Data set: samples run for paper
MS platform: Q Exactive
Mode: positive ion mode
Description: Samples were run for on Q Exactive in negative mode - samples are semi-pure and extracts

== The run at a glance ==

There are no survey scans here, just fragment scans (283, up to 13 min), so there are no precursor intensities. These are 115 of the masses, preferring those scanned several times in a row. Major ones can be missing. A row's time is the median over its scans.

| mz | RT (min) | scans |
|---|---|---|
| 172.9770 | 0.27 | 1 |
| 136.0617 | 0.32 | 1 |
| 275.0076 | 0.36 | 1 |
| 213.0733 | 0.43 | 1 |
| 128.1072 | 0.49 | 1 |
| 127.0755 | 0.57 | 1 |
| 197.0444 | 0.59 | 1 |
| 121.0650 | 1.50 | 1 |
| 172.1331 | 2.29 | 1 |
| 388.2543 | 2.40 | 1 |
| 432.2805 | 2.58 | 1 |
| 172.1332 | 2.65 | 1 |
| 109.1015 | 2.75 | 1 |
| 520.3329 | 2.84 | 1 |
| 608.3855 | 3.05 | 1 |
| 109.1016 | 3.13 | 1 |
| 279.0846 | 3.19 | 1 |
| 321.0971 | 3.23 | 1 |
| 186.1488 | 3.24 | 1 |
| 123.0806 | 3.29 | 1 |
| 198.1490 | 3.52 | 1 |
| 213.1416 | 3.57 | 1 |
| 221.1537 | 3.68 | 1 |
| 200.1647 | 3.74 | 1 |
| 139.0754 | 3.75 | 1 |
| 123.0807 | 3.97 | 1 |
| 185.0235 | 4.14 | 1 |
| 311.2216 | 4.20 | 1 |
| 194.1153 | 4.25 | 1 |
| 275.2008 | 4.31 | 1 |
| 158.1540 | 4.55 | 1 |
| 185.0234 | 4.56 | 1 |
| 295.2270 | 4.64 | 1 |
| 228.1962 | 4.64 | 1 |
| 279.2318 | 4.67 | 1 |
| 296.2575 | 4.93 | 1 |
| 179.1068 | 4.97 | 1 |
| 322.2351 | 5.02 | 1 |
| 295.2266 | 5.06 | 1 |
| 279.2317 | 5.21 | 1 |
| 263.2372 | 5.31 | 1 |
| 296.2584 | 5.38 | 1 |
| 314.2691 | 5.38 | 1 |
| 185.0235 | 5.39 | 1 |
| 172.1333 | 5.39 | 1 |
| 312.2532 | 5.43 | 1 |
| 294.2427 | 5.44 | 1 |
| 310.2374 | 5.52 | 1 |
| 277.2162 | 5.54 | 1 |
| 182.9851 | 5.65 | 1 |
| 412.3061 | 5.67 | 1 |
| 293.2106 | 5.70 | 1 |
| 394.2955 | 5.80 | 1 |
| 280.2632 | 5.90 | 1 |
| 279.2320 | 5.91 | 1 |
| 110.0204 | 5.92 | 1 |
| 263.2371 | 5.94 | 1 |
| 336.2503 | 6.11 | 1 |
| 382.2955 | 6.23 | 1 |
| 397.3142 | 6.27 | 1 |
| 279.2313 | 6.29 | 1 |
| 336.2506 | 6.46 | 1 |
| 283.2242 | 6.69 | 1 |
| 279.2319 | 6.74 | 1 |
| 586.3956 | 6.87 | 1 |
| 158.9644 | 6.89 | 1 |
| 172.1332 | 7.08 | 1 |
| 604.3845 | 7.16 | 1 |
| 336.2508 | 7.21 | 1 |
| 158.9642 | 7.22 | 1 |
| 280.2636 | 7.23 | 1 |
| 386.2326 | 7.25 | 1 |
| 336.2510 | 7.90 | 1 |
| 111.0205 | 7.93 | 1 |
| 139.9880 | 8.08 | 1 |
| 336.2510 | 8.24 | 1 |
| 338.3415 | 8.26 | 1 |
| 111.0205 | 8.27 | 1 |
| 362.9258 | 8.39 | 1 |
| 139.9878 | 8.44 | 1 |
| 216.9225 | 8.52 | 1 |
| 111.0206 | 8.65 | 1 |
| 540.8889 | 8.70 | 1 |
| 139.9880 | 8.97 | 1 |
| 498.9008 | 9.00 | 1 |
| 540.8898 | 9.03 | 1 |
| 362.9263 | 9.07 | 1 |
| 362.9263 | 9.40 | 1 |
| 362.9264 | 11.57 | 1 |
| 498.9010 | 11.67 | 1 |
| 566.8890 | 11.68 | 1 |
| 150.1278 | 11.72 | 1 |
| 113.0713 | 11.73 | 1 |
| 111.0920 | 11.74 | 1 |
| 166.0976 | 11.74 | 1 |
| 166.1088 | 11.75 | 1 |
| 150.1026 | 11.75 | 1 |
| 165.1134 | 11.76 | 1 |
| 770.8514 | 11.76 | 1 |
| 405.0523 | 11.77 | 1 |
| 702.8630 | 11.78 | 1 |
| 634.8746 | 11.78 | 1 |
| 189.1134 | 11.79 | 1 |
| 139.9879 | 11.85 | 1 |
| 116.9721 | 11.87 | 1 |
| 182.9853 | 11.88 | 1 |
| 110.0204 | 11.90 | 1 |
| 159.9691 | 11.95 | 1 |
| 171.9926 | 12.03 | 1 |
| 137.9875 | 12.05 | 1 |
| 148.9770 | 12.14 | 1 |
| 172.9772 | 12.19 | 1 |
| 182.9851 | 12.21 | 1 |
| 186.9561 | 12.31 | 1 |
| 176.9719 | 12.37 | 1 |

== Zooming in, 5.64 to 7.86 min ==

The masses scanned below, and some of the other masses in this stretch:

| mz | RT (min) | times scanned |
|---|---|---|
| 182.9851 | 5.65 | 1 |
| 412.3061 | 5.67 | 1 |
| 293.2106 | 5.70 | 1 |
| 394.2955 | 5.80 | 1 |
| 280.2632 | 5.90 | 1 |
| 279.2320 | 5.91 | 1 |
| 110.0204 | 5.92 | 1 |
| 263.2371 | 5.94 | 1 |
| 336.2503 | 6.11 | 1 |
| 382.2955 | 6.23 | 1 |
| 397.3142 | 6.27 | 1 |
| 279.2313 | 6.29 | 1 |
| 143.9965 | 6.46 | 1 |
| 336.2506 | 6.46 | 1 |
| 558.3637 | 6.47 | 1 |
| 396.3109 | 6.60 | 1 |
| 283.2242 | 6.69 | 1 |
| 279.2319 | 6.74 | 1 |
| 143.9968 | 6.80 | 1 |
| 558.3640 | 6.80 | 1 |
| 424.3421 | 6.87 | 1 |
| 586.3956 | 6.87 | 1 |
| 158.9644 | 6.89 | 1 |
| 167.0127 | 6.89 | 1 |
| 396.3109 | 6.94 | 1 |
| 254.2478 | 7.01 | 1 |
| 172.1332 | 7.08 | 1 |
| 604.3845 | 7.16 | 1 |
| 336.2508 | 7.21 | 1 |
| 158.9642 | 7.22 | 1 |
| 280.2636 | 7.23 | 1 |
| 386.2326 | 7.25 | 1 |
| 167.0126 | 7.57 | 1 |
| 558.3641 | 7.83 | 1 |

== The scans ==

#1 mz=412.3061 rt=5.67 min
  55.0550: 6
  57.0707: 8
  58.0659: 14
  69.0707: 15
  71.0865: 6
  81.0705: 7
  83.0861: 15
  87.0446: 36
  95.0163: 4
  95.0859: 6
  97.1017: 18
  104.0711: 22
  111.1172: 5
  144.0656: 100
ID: Ion C23H42NO5+, likely [M+H]+ of C23H41NO5; structure open. Estimated probability 0.80.
Peak assignments:
- 55.0550 C4H7+
- 57.0707 C4H9+
- 58.0659 C3H8N+
- 69.0707 C5H9+
- 71.0865 C5H11+
- 81.0705 C6H9+
- 83.0861 C6H11+
- 87.0446 C4H7O2+
- 95.0859 C7H11+
- 97.1017 C7H13+
- 104.0711 C4H10NO2+
- 111.1172 C8H15+
- 144.0656 C6H10NO3+

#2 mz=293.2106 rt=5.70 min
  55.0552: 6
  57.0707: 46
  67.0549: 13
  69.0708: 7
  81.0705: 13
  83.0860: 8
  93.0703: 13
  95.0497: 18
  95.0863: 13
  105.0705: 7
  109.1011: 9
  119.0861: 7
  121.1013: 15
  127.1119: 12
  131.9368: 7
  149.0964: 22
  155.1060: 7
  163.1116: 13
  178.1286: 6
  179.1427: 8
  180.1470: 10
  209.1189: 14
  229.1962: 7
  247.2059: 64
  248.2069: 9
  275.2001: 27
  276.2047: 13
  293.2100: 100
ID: Precursor loses H2O to 275.2001, CH2O2 to 247.2059, CH2O2 + H2O to 229.1962. Low-mass fragments fit 149.0964 C10H13O+, 121.1013 C9H13+, 119.0861 C9H11+, 109.1011 C8H13+, 105.0705 C8H9+, 95.0863 C7H11+, 95.0497 C6H7O+, 93.0703 C7H9+, 83.0860 C6H11+, 81.0705 C6H9+, 69.0708 C5H9+, 67.0549 C5H7+, 57.0707 C4H9+.

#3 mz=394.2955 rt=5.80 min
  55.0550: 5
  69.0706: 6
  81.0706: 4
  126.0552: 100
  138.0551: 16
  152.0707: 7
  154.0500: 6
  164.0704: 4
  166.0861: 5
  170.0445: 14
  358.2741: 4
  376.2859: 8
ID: Ion formula C23H40NO4+; adduct and structure open. Estimated probability 0.99.
Peak assignments:
- 55.0550 C4H7+
- 69.0706 C5H9+
- 81.0706 C6H9+
- 126.0552 C6H8NO2+
- 138.0551 C7H8NO2+
- 152.0707 C8H10NO2+
- 154.0500 C7H8NO3+
- 164.0704 C9H10NO2+
- 166.0861 C9H12NO2+
- 170.0445 C7H8NO4+
- 358.2741 C23H36NO2+ (2 H2O lost)
- 376.2859 C23H38NO3+ (H2O lost)

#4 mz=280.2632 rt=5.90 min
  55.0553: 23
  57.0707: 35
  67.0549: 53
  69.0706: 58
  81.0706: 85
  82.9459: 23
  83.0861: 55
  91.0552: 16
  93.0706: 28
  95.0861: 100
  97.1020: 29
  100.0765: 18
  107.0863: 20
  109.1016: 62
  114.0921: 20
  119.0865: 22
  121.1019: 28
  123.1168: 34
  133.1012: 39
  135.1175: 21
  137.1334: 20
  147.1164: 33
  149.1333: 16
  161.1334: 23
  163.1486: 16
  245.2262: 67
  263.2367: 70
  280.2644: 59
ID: Ion formula C18H34NO+; adduct and structure open. Estimated probability 1.00. Class: Fatty Acyls.
Peak assignments:
- 55.0553 C4H7+
- 57.0707 C4H9+
- 67.0549 C5H7+
- 69.0706 C5H9+
- 81.0706 C6H9+ (C12H25NO lost)
- 83.0861 C6H11+ (C12H23NO lost)
- 91.0552 C7H7+
- 93.0706 C7H9+ (C11H25NO lost)
- 95.0861 C7H11+ (C11H23NO lost)
- 97.1020 C7H13+ (C11H21NO lost)
- 100.0765 C5H10NO+ (C13H24 lost)
- 107.0863 C8H11+ (C10H23NO lost)
- 109.1016 C8H13+ (C10H21NO lost)
- 114.0921 C6H12NO+ (C12H22 lost)
- 119.0865 C9H11+
- 121.1019 C9H13+ (C9H21NO lost)
- 123.1168 C9H15+ (C9H19NO lost)
- 133.1012 C10H13+
- 135.1175 C10H15+ (C8H19NO lost)
- 137.1334 C10H17+ (C8H17NO lost)
- 147.1164 C11H15+
- 149.1333 C11H17+ (C7H17NO lost)
- 163.1486 C12H19+ (C6H15NO lost)
- 245.2262 C18H29+ (H2O + NH3 lost)
- 263.2367 C18H31O+ (NH3 lost)
- 280.2644 precursor

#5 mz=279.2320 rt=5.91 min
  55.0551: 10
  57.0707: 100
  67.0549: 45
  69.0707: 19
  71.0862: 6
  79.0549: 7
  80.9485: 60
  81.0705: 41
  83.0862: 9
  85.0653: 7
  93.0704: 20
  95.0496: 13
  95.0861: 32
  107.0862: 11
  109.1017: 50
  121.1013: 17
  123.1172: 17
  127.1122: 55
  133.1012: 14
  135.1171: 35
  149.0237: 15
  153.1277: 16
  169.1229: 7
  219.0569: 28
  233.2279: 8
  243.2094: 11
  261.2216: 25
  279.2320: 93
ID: Ion formula C18H31O2+; adduct and structure open. Estimated probability 1.00.
Peak assignments:
- 55.0551 C4H7+
- 57.0707 C4H9+
- 67.0549 C5H7+
- 69.0707 C5H9+
- 71.0862 C5H11+
- 79.0549 C6H7+
- 81.0705 C6H9+ (C12H22O2 lost)
- 83.0862 C6H11+ (C12H20O2 lost)
- 85.0653 C5H9O+ (C13H22O lost)
- 93.0704 C7H9+ (C11H22O2 lost)
- 95.0496 C6H7O+ (C12H24O lost)
- 95.0861 C7H11+ (C11H20O2 lost)
- 107.0862 C8H11+ (C10H20O2 lost)
- 109.1017 C8H13+ (C10H18O2 lost)
- 121.1013 C9H13+ (C9H18O2 lost)
- 123.1172 C9H15+ (C9H16O2 lost)
- 127.1122 C8H15O+ (C10H16O lost)
- 133.1012 C10H13+ (C8H18O2 lost)
- 135.1171 C10H15+ (C8H16O2 lost)
- 153.1277 C10H17O+ (C8H14O lost)
- 169.1229 C10H17O2+ (C8H14 lost)
- 233.2279 C17H29+ (CH2O2 lost)
- 261.2216 C18H29O+ (H2O lost)
- 279.2320 precursor

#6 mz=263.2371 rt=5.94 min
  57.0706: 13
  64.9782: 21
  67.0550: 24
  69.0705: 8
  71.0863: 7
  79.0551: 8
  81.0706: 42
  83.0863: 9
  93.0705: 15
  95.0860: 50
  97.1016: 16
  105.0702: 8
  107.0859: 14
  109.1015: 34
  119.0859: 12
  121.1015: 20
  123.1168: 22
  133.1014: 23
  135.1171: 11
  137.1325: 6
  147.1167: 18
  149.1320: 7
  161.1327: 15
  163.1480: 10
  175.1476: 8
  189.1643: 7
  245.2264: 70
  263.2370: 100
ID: Ion formula C18H31O+; adduct and structure open. Estimated probability 1.00. Class: Fatty Acyls.
Peak assignments:
- 57.0706 C4H9+
- 67.0550 C5H7+ (C13H24O lost)
- 69.0705 C5H9+ (C13H22O lost)
- 71.0863 C5H11+ (C13H20O lost)
- 79.0551 C6H7+ (C12H24O lost)
- 81.0706 C6H9+ (C12H22O lost)
- 83.0863 C6H11+ (C12H20O lost)
- 93.0705 C7H9+ (C11H22O lost)
- 95.0860 C7H11+ (C11H20O lost)
- 97.1016 C7H13+ (C11H18O lost)
- 105.0702 C8H9+ (C10H22O lost)
- 107.0859 C8H11+ (C10H20O lost)
- 109.1015 C8H13+ (C10H18O lost)
- 119.0859 C9H11+ (C9H20O lost)
- 121.1015 C9H13+ (C9H18O lost)
- 123.1168 C9H15+ (C9H16O lost)
- 133.1014 C10H13+ (C8H18O lost)
- 135.1171 C10H15+ (C8H16O lost)
- 137.1325 C10H17+ (C8H14O lost)
- 147.1167 C11H15+ (C7H16O lost)
- 149.1320 C11H17+ (C7H14O lost)
- 161.1327 C12H17+ (C6H14O lost)
- 163.1480 C12H19+ (C6H12O lost)
- 189.1643 C14H21+ (C4H10O lost)
- 245.2264 C18H29+ (H2O lost)
- 263.2370 precursor

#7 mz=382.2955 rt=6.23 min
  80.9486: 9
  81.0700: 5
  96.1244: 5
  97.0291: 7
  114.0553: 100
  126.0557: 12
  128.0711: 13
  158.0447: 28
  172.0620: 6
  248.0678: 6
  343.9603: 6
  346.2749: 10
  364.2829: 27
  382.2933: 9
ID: Ion formula C22H40NO4+; adduct and structure open. Estimated probability 1.00.
Peak assignments:
- 81.0700 C6H9+
- 97.0291 C5H5O2+
- 114.0553 C5H8NO2+
- 126.0557 C6H8NO2+
- 128.0711 C6H10NO2+
- 158.0447 C6H8NO4+
- 172.0620 C7H10NO4+
- 346.2749 C22H36NO2+ (2 H2O lost)
- 382.2933 precursor

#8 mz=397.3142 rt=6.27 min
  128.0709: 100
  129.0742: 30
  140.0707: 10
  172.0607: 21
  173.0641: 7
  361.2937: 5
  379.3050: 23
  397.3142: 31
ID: Precursor loses H2O to 379.3050. Low-mass fragments fit 128.0709 C6H10NO2+.

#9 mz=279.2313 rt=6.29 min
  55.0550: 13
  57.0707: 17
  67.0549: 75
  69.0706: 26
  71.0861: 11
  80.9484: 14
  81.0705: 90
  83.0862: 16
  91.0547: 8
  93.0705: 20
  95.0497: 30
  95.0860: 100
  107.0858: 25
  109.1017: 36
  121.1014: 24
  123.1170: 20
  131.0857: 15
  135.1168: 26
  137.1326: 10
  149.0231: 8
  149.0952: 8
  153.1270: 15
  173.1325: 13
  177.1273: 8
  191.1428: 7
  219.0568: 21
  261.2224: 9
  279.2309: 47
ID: Ion formula C18H31O2+; adduct and structure open. Estimated probability 1.00. Class: Fatty Acyls.
Peak assignments:
- 55.0550 C4H7+
- 57.0707 C4H9+
- 67.0549 C5H7+
- 69.0706 C5H9+
- 71.0861 C5H11+
- 81.0705 C6H9+ (C12H22O2 lost)
- 83.0862 C6H11+ (C12H20O2 lost)
- 91.0547 C7H7+ (C11H24O2 lost)
- 93.0705 C7H9+ (C11H22O2 lost)
- 95.0497 C6H7O+ (C12H24O lost)
- 95.0860 C7H11+ (C11H20O2 lost)
- 107.0858 C8H11+ (C10H20O2 lost)
- 109.1017 C8H13+ (C10H18O2 lost)
- 121.1014 C9H13+ (C9H18O2 lost)
- 123.1170 C9H15+ (C9H16O2 lost)
- 131.0857 C10H11+
- 135.1168 C10H15+ (C8H16O2 lost)
- 137.1326 C10H17+ (C8H14O2 lost)
- 153.1270 C10H17O+ (C8H14O lost)
- 177.1273 C12H17O+ (C6H14O lost)
- 191.1428 C13H19O+ (C5H12O lost)
- 261.2224 C18H29O+ (H2O lost)
- 279.2309 precursor

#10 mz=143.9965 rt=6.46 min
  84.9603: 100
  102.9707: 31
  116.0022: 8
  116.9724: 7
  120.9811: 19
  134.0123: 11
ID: Probably not a sample metabolite as such: calcium adduct ion, CaC4H5N2Na+. Estimated probability 0.80.

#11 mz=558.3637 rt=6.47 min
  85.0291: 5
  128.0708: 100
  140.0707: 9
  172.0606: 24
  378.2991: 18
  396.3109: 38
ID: Tentatively Epicoccamide, CC(CCCCCCCCCCCCCCOC1OC(CO)C(O)C(O)C1O)C(O)=C1C(=O)C(C)N(C)C1=O or a related isomer (C29H51NO9, [M+H]+). Estimated probability 0.61. Class: Fatty Acyls.
Peak assignments:
- 85.0291 C4H5O2+
- 128.0708 C6H10NO2+
- 140.0707 C7H10NO2+
- 172.0606 C7H10NO4+
- 396.3109 C23H42NO4+ (C6H10O5 lost)

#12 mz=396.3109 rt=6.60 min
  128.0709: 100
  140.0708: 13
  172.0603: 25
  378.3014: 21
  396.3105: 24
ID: Ion formula C23H42NO4+; adduct and structure open. Estimated probability 1.00.
Peak assignments:
- 128.0709 C6H10NO2+
- 140.0708 C7H10NO2+
- 172.0603 C7H10NO4+
- 378.3014 C23H40NO3+ (H2O lost)
- 396.3105 precursor

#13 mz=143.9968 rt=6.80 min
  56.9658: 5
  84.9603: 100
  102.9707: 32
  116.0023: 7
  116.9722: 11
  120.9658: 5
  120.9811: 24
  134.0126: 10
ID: Reads as inorganic or metal-containing ion. Estimated probability 0.80.

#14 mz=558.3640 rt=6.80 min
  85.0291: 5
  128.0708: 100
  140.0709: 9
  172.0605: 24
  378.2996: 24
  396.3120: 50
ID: Tentatively Epicoccamide, CC(CCCCCCCCCCCCCCOC1OC(CO)C(O)C(O)C1O)C(O)=C1C(=O)C(C)N(C)C1=O or a related isomer (C29H51NO9, [M+H]+). Estimated probability 0.61. Class: Fatty Acyls.
Peak assignments:
- 85.0291 C4H5O2+
- 128.0708 C6H10NO2+
- 140.0709 C7H10NO2+
- 172.0605 C7H10NO4+
- 396.3120 C23H42NO4+ (C6H10O5 lost)

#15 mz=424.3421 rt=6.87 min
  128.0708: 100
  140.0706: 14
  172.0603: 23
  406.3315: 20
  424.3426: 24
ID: Ion formula C25H46NO4+; adduct and structure open. Estimated probability 1.00.
Peak assignments:
- 128.0708 C6H10NO2+
- 140.0706 C7H10NO2+
- 172.0603 C7H10NO4+
- 406.3315 C25H44NO3+ (H2O lost)
- 424.3426 precursor

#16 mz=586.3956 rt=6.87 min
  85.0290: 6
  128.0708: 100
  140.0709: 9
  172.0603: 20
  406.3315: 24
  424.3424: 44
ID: Ion C31H56NO9+, likely [M+H]+ of C31H55NO9; structure open. Estimated probability 0.96. Class: Fatty Acyls.
Peak assignments:
- 85.0290 C4H5O2+
- 128.0708 C6H10NO2+
- 140.0709 C7H10NO2+
- 172.0603 C7H10NO4+
- 406.3315 C25H44NO3+ (C6H12O6 lost)
- 424.3424 C25H46NO4+ (C6H10O5 lost)
Chance of each structure for C31H55NO9 [M+H]+:
- epicoccamide D, CC(CCCCCCCCCCCCCCCCOC1OC(CO)C(O)C(O)C1O)C(O)=C1C(=O)C(C)N(C)C1=O (0.41)
- none of these (0.59)

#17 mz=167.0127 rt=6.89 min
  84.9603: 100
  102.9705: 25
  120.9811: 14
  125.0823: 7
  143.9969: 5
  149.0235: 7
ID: Reads as inorganic or metal-containing ion. Estimated probability 0.80.

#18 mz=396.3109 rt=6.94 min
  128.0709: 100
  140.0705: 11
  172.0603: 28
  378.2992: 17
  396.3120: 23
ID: Ion formula C23H42NO4+; adduct and structure open. Estimated probability 1.00.
Peak assignments:
- 128.0709 C6H10NO2+
- 140.0705 C7H10NO2+
- 172.0603 C7H10NO4+
- 396.3120 precursor

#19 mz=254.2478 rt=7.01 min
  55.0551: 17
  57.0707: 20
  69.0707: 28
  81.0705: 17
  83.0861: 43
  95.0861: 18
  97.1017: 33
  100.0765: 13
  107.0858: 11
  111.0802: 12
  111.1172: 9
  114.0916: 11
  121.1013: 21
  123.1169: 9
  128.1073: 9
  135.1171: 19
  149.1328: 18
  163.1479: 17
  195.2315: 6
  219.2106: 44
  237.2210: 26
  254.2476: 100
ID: Ion C16H32NO+, likely [M+H]+ of C16H31NO; structure open. Estimated probability 0.73. Class: Fatty Acyls.
Peak assignments:
- 55.0551 C4H7+ (C12H25NO lost)
- 57.0707 C4H9+ (C12H23NO lost)
- 69.0707 C5H9+ (C11H23NO lost)
- 81.0705 C6H9+ (C10H23NO lost)
- 83.0861 C6H11+ (C10H21NO lost)
- 95.0861 C7H11+ (C9H21NO lost)
- 97.1017 C7H13+ (C9H19NO lost)
- 100.0765 C5H10NO+ (C11H22 lost)
- 107.0858 C8H11+
- 111.0802 C7H11O+ (C9H21N lost)
- 111.1172 C8H15+ (C8H17NO lost)
- 114.0916 C6H12NO+ (C10H20 lost)
- 121.1013 C9H13+
- 123.1169 C9H15+ (C7H17NO lost)
- 128.1073 C7H14NO+ (C9H18 lost)
- 135.1171 C10H15+
- 219.2106 C16H27+ (H2O + NH3 lost)
- 254.2476 precursor

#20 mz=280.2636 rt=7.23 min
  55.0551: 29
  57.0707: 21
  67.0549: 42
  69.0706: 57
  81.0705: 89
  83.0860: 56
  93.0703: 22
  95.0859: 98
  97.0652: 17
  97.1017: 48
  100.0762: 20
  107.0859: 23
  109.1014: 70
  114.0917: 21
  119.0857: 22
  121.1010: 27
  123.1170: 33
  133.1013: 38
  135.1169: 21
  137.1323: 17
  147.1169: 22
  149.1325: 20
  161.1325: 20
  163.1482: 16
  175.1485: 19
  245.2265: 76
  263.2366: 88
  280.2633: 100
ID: Ion formula C18H34NO+; adduct and structure open. Estimated probability 1.00. Class: Fatty Acyls.
Peak assignments:
- 55.0551 C4H7+
- 57.0707 C4H9+
- 67.0549 C5H7+
- 69.0706 C5H9+
- 81.0705 C6H9+ (C12H25NO lost)
- 83.0860 C6H11+ (C12H23NO lost)
- 93.0703 C7H9+ (C11H25NO lost)
- 95.0859 C7H11+ (C11H23NO lost)
- 97.0652 C6H9O+ (C12H25N lost)
- 97.1017 C7H13+ (C11H21NO lost)
- 100.0762 C5H10NO+ (C13H24 lost)
- 107.0859 C8H11+ (C10H23NO lost)
- 109.1014 C8H13+ (C10H21NO lost)
- 114.0917 C6H12NO+ (C12H22 lost)
- 119.0857 C9H11+
- 121.1010 C9H13+ (C9H21NO lost)
- 123.1170 C9H15+ (C9H19NO lost)
- 133.1013 C10H13+
- 135.1169 C10H15+ (C8H19NO lost)
- 137.1323 C10H17+ (C8H17NO lost)
- 147.1169 C11H15+
- 149.1325 C11H17+ (C7H17NO lost)
- 163.1482 C12H19+ (C6H15NO lost)
- 245.2265 C18H29+ (H2O + NH3 lost)
- 280.2633 precursor

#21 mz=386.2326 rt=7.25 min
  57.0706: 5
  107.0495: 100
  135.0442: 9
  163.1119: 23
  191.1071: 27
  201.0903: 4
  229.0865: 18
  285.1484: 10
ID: Ion C23H32NO4+, likely [M+NH4]+ of C23H28O4; structure open. Estimated probability 0.91.
Peak assignments:
- 57.0706 C4H9+
- 107.0495 C7H7O+
- 135.0442 C8H7O2+
- 163.1119 C11H15O+
- 191.1071 C12H15O2+ (C11H17NO2 lost)
- 229.0865 C14H13O3+ (C9H19NO lost)
- 285.1484 C18H21O3+ (C5H11NO lost)
Chance of each structure for C23H28O4 [M+NH4]+:
- CC(C)(C)c1cc(C=O)cc(Cc2cc(C=O)cc(C(C)(C)C)c2O)c1O (0.12)
- CC(C)(C)c1cc(Cc2ccc(OC=O)c(C(C)(C)C)c2)ccc1OC=O (in silico) (0.03)
- none of these (0.85)

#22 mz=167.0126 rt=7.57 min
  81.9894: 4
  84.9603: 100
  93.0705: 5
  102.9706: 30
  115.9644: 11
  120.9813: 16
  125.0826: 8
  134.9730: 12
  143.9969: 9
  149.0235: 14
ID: Reads as inorganic or metal-containing ion. Estimated probability 0.80.

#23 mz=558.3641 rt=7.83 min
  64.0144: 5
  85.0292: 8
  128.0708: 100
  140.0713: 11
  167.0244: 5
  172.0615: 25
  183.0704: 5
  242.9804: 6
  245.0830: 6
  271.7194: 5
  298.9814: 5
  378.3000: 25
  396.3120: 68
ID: Tentatively Epicoccamide, CC(CCCCCCCCCCCCCCOC1OC(CO)C(O)C(O)C1O)C(O)=C1C(=O)C(C)N(C)C1=O or a related isomer (C29H51NO9, [M+H]+). Estimated probability 0.60. Class: Fatty Acyls.
Peak assignments:
- 85.0292 C4H5O2+
- 128.0708 C6H10NO2+
- 140.0713 C7H10NO2+
- 172.0615 C7H10NO4+
- 378.3000 C23H40NO3+ (C6H12O6 lost)
- 396.3120 C23H42NO4+ (C6H10O5 lost)

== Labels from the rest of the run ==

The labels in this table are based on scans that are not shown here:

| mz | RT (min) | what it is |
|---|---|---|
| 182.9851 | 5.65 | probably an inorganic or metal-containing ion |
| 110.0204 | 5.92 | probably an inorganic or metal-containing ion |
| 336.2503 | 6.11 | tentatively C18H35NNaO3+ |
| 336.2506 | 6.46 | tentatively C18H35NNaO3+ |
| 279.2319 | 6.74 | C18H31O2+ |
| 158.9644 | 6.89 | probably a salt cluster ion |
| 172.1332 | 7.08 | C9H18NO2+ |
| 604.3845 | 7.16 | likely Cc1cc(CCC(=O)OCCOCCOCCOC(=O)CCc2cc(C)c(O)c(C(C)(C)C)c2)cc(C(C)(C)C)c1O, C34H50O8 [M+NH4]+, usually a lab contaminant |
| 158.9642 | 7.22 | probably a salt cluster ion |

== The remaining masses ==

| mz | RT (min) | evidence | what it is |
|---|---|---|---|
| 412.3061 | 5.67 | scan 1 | probably C23H41NO5 [M+H]+ |
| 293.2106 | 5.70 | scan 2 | unassigned |
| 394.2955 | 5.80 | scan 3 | C23H40NO4+ |
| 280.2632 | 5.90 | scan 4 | C18H34NO+ |
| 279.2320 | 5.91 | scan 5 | C18H31O2+ |
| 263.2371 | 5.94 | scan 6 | C18H31O+ |
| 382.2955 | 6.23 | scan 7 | C22H40NO4+ |
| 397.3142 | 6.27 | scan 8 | unassigned |
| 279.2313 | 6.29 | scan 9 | C18H31O2+ |
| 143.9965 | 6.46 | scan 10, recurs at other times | probably a calcium adduct ion (perhaps background, or a peak's tail) |
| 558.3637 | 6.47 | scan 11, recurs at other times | tentatively Epicoccamide or an isomer, C29H51NO9 [M+H]+ (perhaps background, or a peak's tail) |
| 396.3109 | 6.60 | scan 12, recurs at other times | C23H42NO4+ (perhaps background, or a peak's tail) |
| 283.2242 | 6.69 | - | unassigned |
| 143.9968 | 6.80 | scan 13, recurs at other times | probably an inorganic or metal-containing ion (perhaps background, or a peak's tail) |
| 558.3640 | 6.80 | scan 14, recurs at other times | tentatively Epicoccamide or an isomer, C29H51NO9 [M+H]+ (perhaps background, or a peak's tail) |
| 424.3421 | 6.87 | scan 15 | C25H46NO4+ |
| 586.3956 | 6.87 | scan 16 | probably C31H55NO9 [M+H]+ |
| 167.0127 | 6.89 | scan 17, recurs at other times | probably an inorganic or metal-containing ion (perhaps background, or a peak's tail) |
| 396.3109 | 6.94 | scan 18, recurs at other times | C23H42NO4+ (perhaps background, or a peak's tail) |
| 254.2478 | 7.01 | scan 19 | probably C16H31NO [M+H]+ |
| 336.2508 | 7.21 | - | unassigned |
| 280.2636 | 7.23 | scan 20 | C18H34NO+ |
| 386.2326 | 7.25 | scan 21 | probably C23H28O4 [M+NH4]+ |
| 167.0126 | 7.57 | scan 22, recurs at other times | probably an inorganic or metal-containing ion (perhaps background, or a peak's tail) |
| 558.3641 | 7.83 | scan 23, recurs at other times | tentatively Epicoccamide or an isomer, C29H51NO9 [M+H]+ (perhaps background, or a peak's tail) |